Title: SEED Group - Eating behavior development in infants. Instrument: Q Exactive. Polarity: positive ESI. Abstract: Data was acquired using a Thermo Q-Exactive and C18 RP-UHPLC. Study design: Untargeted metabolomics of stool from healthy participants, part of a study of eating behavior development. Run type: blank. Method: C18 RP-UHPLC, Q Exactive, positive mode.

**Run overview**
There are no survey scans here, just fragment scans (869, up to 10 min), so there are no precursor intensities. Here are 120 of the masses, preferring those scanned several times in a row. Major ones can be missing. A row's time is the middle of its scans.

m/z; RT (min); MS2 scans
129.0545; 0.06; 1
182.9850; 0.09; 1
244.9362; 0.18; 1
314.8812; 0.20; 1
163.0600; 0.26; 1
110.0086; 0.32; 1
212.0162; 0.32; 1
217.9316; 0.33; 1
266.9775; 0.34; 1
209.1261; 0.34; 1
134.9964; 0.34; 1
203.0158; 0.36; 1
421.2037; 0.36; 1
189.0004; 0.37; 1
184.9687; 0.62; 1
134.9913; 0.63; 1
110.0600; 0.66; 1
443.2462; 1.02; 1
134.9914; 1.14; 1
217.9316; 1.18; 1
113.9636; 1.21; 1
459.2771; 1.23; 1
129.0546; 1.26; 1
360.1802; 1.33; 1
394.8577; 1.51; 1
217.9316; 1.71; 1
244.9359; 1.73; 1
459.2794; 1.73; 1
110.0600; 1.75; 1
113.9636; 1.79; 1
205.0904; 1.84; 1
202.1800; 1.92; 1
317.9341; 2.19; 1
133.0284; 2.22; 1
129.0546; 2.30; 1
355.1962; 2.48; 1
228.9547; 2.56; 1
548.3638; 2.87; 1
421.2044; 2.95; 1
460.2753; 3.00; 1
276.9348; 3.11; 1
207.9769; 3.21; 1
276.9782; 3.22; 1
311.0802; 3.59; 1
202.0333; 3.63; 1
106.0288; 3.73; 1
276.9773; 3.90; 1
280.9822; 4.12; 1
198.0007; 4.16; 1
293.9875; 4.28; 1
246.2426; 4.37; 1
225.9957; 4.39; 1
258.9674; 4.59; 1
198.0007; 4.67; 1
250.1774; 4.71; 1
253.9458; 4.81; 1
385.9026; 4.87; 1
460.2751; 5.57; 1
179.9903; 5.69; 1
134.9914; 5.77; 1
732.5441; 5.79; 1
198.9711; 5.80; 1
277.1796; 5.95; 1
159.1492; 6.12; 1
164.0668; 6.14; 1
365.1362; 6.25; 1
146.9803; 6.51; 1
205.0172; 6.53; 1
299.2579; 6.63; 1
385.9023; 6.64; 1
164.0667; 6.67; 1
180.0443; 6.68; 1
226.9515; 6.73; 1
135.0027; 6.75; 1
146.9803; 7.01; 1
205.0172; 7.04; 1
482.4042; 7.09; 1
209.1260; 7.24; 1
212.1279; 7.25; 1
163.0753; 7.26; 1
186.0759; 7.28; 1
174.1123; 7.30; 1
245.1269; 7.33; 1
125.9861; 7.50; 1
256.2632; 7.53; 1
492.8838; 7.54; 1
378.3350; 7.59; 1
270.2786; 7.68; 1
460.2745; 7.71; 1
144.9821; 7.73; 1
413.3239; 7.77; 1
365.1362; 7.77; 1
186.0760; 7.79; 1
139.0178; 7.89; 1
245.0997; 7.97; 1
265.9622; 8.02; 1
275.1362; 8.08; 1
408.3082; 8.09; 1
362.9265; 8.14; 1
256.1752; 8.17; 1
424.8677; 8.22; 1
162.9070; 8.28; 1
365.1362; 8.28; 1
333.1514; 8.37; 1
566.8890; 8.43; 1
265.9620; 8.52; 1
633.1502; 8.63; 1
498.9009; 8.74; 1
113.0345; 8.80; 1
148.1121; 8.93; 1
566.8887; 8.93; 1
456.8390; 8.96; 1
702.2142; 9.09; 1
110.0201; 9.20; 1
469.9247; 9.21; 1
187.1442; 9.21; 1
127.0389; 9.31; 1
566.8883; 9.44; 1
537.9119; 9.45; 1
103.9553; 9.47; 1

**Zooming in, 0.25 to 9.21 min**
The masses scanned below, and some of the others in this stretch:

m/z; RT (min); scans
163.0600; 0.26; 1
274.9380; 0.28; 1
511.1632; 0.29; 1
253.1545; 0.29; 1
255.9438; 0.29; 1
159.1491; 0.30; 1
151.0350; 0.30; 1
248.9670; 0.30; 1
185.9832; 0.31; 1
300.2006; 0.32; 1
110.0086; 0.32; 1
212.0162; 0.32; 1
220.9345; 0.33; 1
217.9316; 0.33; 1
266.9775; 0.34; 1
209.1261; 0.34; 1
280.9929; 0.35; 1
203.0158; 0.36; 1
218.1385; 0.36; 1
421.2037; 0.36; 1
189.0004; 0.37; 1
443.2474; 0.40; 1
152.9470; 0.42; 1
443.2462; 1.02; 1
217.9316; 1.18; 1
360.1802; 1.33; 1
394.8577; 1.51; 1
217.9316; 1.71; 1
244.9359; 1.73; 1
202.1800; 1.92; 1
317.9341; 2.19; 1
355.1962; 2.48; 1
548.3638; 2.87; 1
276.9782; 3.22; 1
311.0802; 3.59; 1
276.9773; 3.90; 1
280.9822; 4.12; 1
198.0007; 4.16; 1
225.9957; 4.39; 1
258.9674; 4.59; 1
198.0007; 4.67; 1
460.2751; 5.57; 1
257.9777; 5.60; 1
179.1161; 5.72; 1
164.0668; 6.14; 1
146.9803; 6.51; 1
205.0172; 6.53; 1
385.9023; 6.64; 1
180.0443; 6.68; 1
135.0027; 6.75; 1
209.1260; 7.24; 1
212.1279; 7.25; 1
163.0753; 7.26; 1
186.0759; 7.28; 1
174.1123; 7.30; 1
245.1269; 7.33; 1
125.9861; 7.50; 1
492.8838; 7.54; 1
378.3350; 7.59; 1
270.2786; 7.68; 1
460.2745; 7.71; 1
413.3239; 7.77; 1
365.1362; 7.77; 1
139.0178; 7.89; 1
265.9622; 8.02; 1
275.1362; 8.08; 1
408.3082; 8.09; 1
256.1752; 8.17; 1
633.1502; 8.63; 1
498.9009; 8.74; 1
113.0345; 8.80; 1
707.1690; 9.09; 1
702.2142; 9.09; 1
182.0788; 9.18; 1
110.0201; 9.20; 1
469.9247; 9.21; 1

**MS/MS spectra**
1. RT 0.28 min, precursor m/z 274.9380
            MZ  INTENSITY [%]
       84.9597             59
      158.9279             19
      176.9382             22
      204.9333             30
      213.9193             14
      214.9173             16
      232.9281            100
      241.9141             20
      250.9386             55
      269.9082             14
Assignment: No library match. No formula scored well. Mass differences fit C2H2O to 232.9281, C2H4O2 to 214.9173.

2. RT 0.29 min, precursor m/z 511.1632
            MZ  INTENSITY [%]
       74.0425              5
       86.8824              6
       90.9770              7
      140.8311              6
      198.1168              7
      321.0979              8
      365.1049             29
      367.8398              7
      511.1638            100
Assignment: Tentative composition C18H32NaO15+.

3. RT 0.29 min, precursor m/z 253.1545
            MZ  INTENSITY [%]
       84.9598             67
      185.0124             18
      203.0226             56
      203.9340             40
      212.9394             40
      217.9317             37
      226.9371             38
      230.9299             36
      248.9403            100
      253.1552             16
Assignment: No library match. No formula scored well.

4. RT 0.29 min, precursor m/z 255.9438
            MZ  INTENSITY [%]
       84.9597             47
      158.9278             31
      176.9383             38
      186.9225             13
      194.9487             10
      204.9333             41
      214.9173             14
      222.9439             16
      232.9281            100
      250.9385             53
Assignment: Likely inorganic or metal-containing ion.

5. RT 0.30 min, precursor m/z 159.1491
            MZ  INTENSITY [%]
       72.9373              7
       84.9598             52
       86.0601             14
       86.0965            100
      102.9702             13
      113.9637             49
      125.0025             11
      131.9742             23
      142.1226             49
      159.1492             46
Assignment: [M+H]+ of C8H18N2O; best candidate, uncertain: C3:0 Cadaverine, CCC(=O)NCCCCCN.
Annotated peaks: 159.1492 C8H19N2O+ (precursor); 142.1226 C8H16NO+; 86.0965 C5H12N+; 86.0601 C4H8NO+
Structure candidates for C8H18N2O [M+H]+, most likely first: 0.61 C3:0 Cadaverine, CCC(=O)NCCCCCN; 0.39 none of these

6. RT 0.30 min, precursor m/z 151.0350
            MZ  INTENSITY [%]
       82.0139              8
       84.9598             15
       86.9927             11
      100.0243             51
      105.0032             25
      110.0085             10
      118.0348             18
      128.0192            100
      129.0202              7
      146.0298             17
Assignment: Reads as magnesium adduct ion (MgC5H7N2O2+). This scan alone may not settle the call.

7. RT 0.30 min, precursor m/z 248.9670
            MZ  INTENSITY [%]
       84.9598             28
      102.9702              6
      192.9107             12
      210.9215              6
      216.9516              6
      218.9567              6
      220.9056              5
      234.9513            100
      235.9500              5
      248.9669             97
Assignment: Likely inorganic or metal-containing ion.

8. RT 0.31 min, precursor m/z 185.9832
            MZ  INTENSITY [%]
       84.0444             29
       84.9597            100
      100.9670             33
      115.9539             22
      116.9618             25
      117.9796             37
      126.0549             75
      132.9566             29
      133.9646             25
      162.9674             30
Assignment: Likely inorganic or metal-containing ion.

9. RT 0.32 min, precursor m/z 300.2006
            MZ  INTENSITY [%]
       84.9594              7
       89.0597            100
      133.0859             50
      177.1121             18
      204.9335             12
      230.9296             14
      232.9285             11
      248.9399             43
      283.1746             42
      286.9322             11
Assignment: Likely Hexaethylene glycol, OCCOCCOCCOCCOCCOCCO (C12H26O7, [M+NH4]+).
Annotated peaks: 283.1746 C12H27O7+; 133.0859 C6H13O3+ from *CCOCCOCCO; 89.0597 C4H9O2+ from *CCOCCO
Structure candidates for C12H26O7 [M+NH4]+, most likely first: 0.82 Hexaethylene glycol, OCCOCCOCCOCCOCCOCCO; 0.18 none of these

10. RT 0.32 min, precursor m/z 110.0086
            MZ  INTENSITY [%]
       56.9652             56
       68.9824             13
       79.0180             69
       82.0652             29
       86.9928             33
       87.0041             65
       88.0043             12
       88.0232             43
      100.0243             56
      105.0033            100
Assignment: Reads as magnesium adduct ion (MgC3H4NO2+).

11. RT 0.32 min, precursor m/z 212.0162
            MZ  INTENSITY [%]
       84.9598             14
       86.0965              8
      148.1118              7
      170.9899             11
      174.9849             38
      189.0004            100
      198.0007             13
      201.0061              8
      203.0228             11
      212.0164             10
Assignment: Reads as calcium adduct ion (CaC6H10N3OS+).

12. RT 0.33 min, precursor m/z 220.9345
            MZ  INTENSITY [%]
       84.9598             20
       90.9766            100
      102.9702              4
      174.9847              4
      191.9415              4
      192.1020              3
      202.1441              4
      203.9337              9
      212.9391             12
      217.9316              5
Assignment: Likely inorganic or metal-containing ion.

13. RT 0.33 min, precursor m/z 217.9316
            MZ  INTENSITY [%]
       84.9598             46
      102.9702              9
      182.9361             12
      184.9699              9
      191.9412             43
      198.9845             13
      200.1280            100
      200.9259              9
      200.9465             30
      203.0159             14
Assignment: Likely inorganic or metal-containing ion.

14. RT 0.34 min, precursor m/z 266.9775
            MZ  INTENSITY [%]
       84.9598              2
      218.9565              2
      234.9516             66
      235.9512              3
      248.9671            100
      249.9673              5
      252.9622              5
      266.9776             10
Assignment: Likely inorganic or metal-containing ion.

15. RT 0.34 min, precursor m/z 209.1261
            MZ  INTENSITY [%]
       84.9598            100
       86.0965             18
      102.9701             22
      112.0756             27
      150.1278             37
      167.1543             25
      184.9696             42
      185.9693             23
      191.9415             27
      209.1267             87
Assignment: The ion is C9H18N2NaO2+. This ion alone may not settle the call. Some main peaks are unassigned, so the spectrum may be mixed.

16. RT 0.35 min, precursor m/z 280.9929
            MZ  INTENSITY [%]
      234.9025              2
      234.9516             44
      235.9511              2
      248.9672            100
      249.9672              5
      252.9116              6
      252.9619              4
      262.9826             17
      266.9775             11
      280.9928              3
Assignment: Likely inorganic or metal-containing ion.

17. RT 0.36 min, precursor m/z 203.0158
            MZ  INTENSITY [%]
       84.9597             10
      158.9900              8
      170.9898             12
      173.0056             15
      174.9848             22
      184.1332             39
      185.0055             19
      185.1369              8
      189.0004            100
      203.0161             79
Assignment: Tentative composition C5H8NaO7+. This spectrum alone may not be enough to confirm it.
Annotated peaks: 203.0161 C5H8NaO7+ (precursor); 189.0004 C4H6NaO7+; 185.0055 C5H6NaO6+; 173.0056 C4H6NaO6+; 170.9898 C4H4NaO6+; 158.9900 C3H4NaO6+
Structure candidates for C5H8O7 [M+Na]+, most likely first: 0.24 arabinaric acid, O=C(O)C(O)C(O)C(O)C(=O)O; 0.04 2,3-dihydroxy-4-methylperoxy-4-oxobutanoic acid, COOC(=O)C(O)C(O)C(=O)O; 0.72 none of these

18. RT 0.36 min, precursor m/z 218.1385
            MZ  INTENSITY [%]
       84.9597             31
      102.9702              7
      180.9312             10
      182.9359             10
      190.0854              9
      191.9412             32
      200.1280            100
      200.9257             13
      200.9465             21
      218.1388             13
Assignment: Tentative composition C10H20NO4+.

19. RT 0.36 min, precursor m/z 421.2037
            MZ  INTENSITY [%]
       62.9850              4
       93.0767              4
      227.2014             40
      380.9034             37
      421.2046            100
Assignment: Ion C17H34NaO10+, likely [M+Na]+ of C17H34O10; structure open. This ion alone may not settle the call.
Annotated peaks: 421.2046 C17H34NaO10+ (precursor); 227.2014 C14H27O2+

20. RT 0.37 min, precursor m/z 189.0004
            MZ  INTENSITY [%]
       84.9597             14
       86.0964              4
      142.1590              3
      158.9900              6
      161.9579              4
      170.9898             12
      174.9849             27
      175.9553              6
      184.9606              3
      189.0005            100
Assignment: Reads as calcium adduct ion (CaC4H9N2O2S+).

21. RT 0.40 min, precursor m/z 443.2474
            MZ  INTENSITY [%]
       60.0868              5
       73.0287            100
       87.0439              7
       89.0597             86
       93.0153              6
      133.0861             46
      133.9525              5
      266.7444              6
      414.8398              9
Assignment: Ion C19H39O11+, likely [M+H]+ of C19H38O11; structure open.
Annotated peaks: 133.0861 C6H13O3+; 89.0597 C4H9O2+; 87.0439 C4H7O2+; 73.0287 C3H5O2+
Structure candidates for C19H38O11 [M+H]+, most likely first: 0.17 O=COCCOCCOCCOCCOCCOCCOCCOCCOCCO (in silico); 0.05 O=C(O)CCOCCOCCOCCOCCOCCOCCOCCOCCO; 0.78 none of these

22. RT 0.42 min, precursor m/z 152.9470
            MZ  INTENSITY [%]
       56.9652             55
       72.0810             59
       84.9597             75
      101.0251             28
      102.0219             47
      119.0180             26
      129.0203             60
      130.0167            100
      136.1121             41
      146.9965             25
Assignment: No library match. No formula scored well.

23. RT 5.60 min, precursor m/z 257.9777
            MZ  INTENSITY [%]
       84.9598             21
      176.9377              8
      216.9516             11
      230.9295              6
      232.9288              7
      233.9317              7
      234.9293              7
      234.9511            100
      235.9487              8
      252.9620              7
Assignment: Likely inorganic or metal-containing ion.

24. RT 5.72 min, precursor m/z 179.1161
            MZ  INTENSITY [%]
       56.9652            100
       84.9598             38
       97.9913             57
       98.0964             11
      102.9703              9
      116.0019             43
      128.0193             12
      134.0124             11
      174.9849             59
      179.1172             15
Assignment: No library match. No formula scored well. Fragments with one fitting formula: 98.0964 C6H12N+.

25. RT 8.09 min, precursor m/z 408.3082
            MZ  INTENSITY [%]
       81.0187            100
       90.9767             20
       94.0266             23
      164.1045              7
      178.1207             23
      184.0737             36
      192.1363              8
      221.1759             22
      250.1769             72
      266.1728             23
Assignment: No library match. Tentative formulas, best first: C22H43NNaO4+ 0.08.

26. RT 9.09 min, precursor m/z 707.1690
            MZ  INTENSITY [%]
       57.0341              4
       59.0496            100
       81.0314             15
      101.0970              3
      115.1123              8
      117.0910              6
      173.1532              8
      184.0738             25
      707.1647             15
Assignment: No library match. No formula scored well. Fragments with one fitting formula: 117.0910 C6H13O2+, 115.1123 C7H15O+, 59.0496 C3H7O+.

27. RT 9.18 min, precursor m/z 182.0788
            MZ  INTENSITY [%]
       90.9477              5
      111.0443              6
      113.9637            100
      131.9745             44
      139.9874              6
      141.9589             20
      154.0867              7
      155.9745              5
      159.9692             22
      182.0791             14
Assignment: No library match. No formula scored well.

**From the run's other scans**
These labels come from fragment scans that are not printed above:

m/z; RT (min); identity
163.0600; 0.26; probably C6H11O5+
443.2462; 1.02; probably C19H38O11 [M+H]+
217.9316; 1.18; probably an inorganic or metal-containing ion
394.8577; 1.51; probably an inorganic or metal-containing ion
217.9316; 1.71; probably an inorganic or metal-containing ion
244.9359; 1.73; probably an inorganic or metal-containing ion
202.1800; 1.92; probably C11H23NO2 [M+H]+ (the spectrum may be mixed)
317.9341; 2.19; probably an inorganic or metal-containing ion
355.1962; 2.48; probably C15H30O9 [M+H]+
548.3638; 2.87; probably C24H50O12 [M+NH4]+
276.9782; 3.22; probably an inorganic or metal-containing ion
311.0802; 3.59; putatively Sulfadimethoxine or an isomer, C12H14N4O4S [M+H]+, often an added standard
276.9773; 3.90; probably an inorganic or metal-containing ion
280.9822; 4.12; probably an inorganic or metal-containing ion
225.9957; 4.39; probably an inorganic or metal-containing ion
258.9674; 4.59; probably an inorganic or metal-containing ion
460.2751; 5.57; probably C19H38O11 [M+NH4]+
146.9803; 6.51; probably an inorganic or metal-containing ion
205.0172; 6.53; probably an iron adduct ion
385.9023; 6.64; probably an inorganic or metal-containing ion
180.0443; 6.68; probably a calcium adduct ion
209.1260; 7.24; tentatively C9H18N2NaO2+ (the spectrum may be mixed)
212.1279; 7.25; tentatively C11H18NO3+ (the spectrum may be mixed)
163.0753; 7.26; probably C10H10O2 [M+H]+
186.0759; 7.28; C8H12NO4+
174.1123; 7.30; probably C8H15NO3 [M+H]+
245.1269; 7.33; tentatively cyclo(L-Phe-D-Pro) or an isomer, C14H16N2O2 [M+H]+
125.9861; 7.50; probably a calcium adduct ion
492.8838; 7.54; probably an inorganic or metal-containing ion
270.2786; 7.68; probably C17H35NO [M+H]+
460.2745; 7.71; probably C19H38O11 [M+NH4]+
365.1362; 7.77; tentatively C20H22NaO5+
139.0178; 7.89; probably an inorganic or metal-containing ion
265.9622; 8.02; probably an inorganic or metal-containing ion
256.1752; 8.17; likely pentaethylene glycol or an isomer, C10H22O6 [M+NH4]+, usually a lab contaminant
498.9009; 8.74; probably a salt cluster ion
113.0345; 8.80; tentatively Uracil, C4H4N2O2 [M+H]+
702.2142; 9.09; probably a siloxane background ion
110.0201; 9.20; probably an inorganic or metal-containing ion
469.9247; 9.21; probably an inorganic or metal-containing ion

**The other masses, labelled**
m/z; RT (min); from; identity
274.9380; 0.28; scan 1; unlabelled
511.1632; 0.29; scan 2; tentatively C18H32NaO15+
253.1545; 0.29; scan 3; unlabelled
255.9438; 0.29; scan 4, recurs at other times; probably an inorganic or metal-containing ion (perhaps background, or a peak's tail)
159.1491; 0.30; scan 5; tentatively C3:0 Cadaverine, C8H18N2O [M+H]+
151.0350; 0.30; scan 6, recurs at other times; probably a magnesium adduct ion (perhaps background, or a peak's tail)
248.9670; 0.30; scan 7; probably an inorganic or metal-containing ion
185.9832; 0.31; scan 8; probably an inorganic or metal-containing ion
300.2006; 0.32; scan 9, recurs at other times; likely Hexaethylene glycol, C12H26O7 [M+NH4]+, usually a lab contaminant (perhaps background, or a peak's tail)
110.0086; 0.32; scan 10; probably a magnesium adduct ion
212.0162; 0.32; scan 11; probably a calcium adduct ion
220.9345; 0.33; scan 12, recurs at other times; probably an inorganic or metal-containing ion (perhaps background, or a peak's tail)
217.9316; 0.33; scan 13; probably an inorganic or metal-containing ion
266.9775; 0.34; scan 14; probably an inorganic or metal-containing ion
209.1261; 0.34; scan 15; probably C9H18N2NaO2+ (the spectrum may be mixed)
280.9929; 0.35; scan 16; probably an inorganic or metal-containing ion
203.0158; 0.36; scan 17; tentatively C5H8NaO7+
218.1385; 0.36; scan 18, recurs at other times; tentatively C10H20NO4+ (perhaps background, or a peak's tail)
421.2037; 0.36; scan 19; probably C17H34O10 [M+Na]+
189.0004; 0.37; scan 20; probably a calcium adduct ion
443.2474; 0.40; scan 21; probably C19H38O11 [M+H]+
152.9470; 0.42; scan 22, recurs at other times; unlabelled (perhaps background, or a peak's tail)
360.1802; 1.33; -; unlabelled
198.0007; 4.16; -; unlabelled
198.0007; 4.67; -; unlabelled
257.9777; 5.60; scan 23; probably an inorganic or metal-containing ion
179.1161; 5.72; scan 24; unlabelled
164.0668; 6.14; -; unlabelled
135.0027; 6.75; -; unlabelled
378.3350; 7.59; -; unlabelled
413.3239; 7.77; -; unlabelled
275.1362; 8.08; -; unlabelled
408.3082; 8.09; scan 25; unlabelled
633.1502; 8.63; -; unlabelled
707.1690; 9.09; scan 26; unlabelled
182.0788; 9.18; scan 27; unlabelled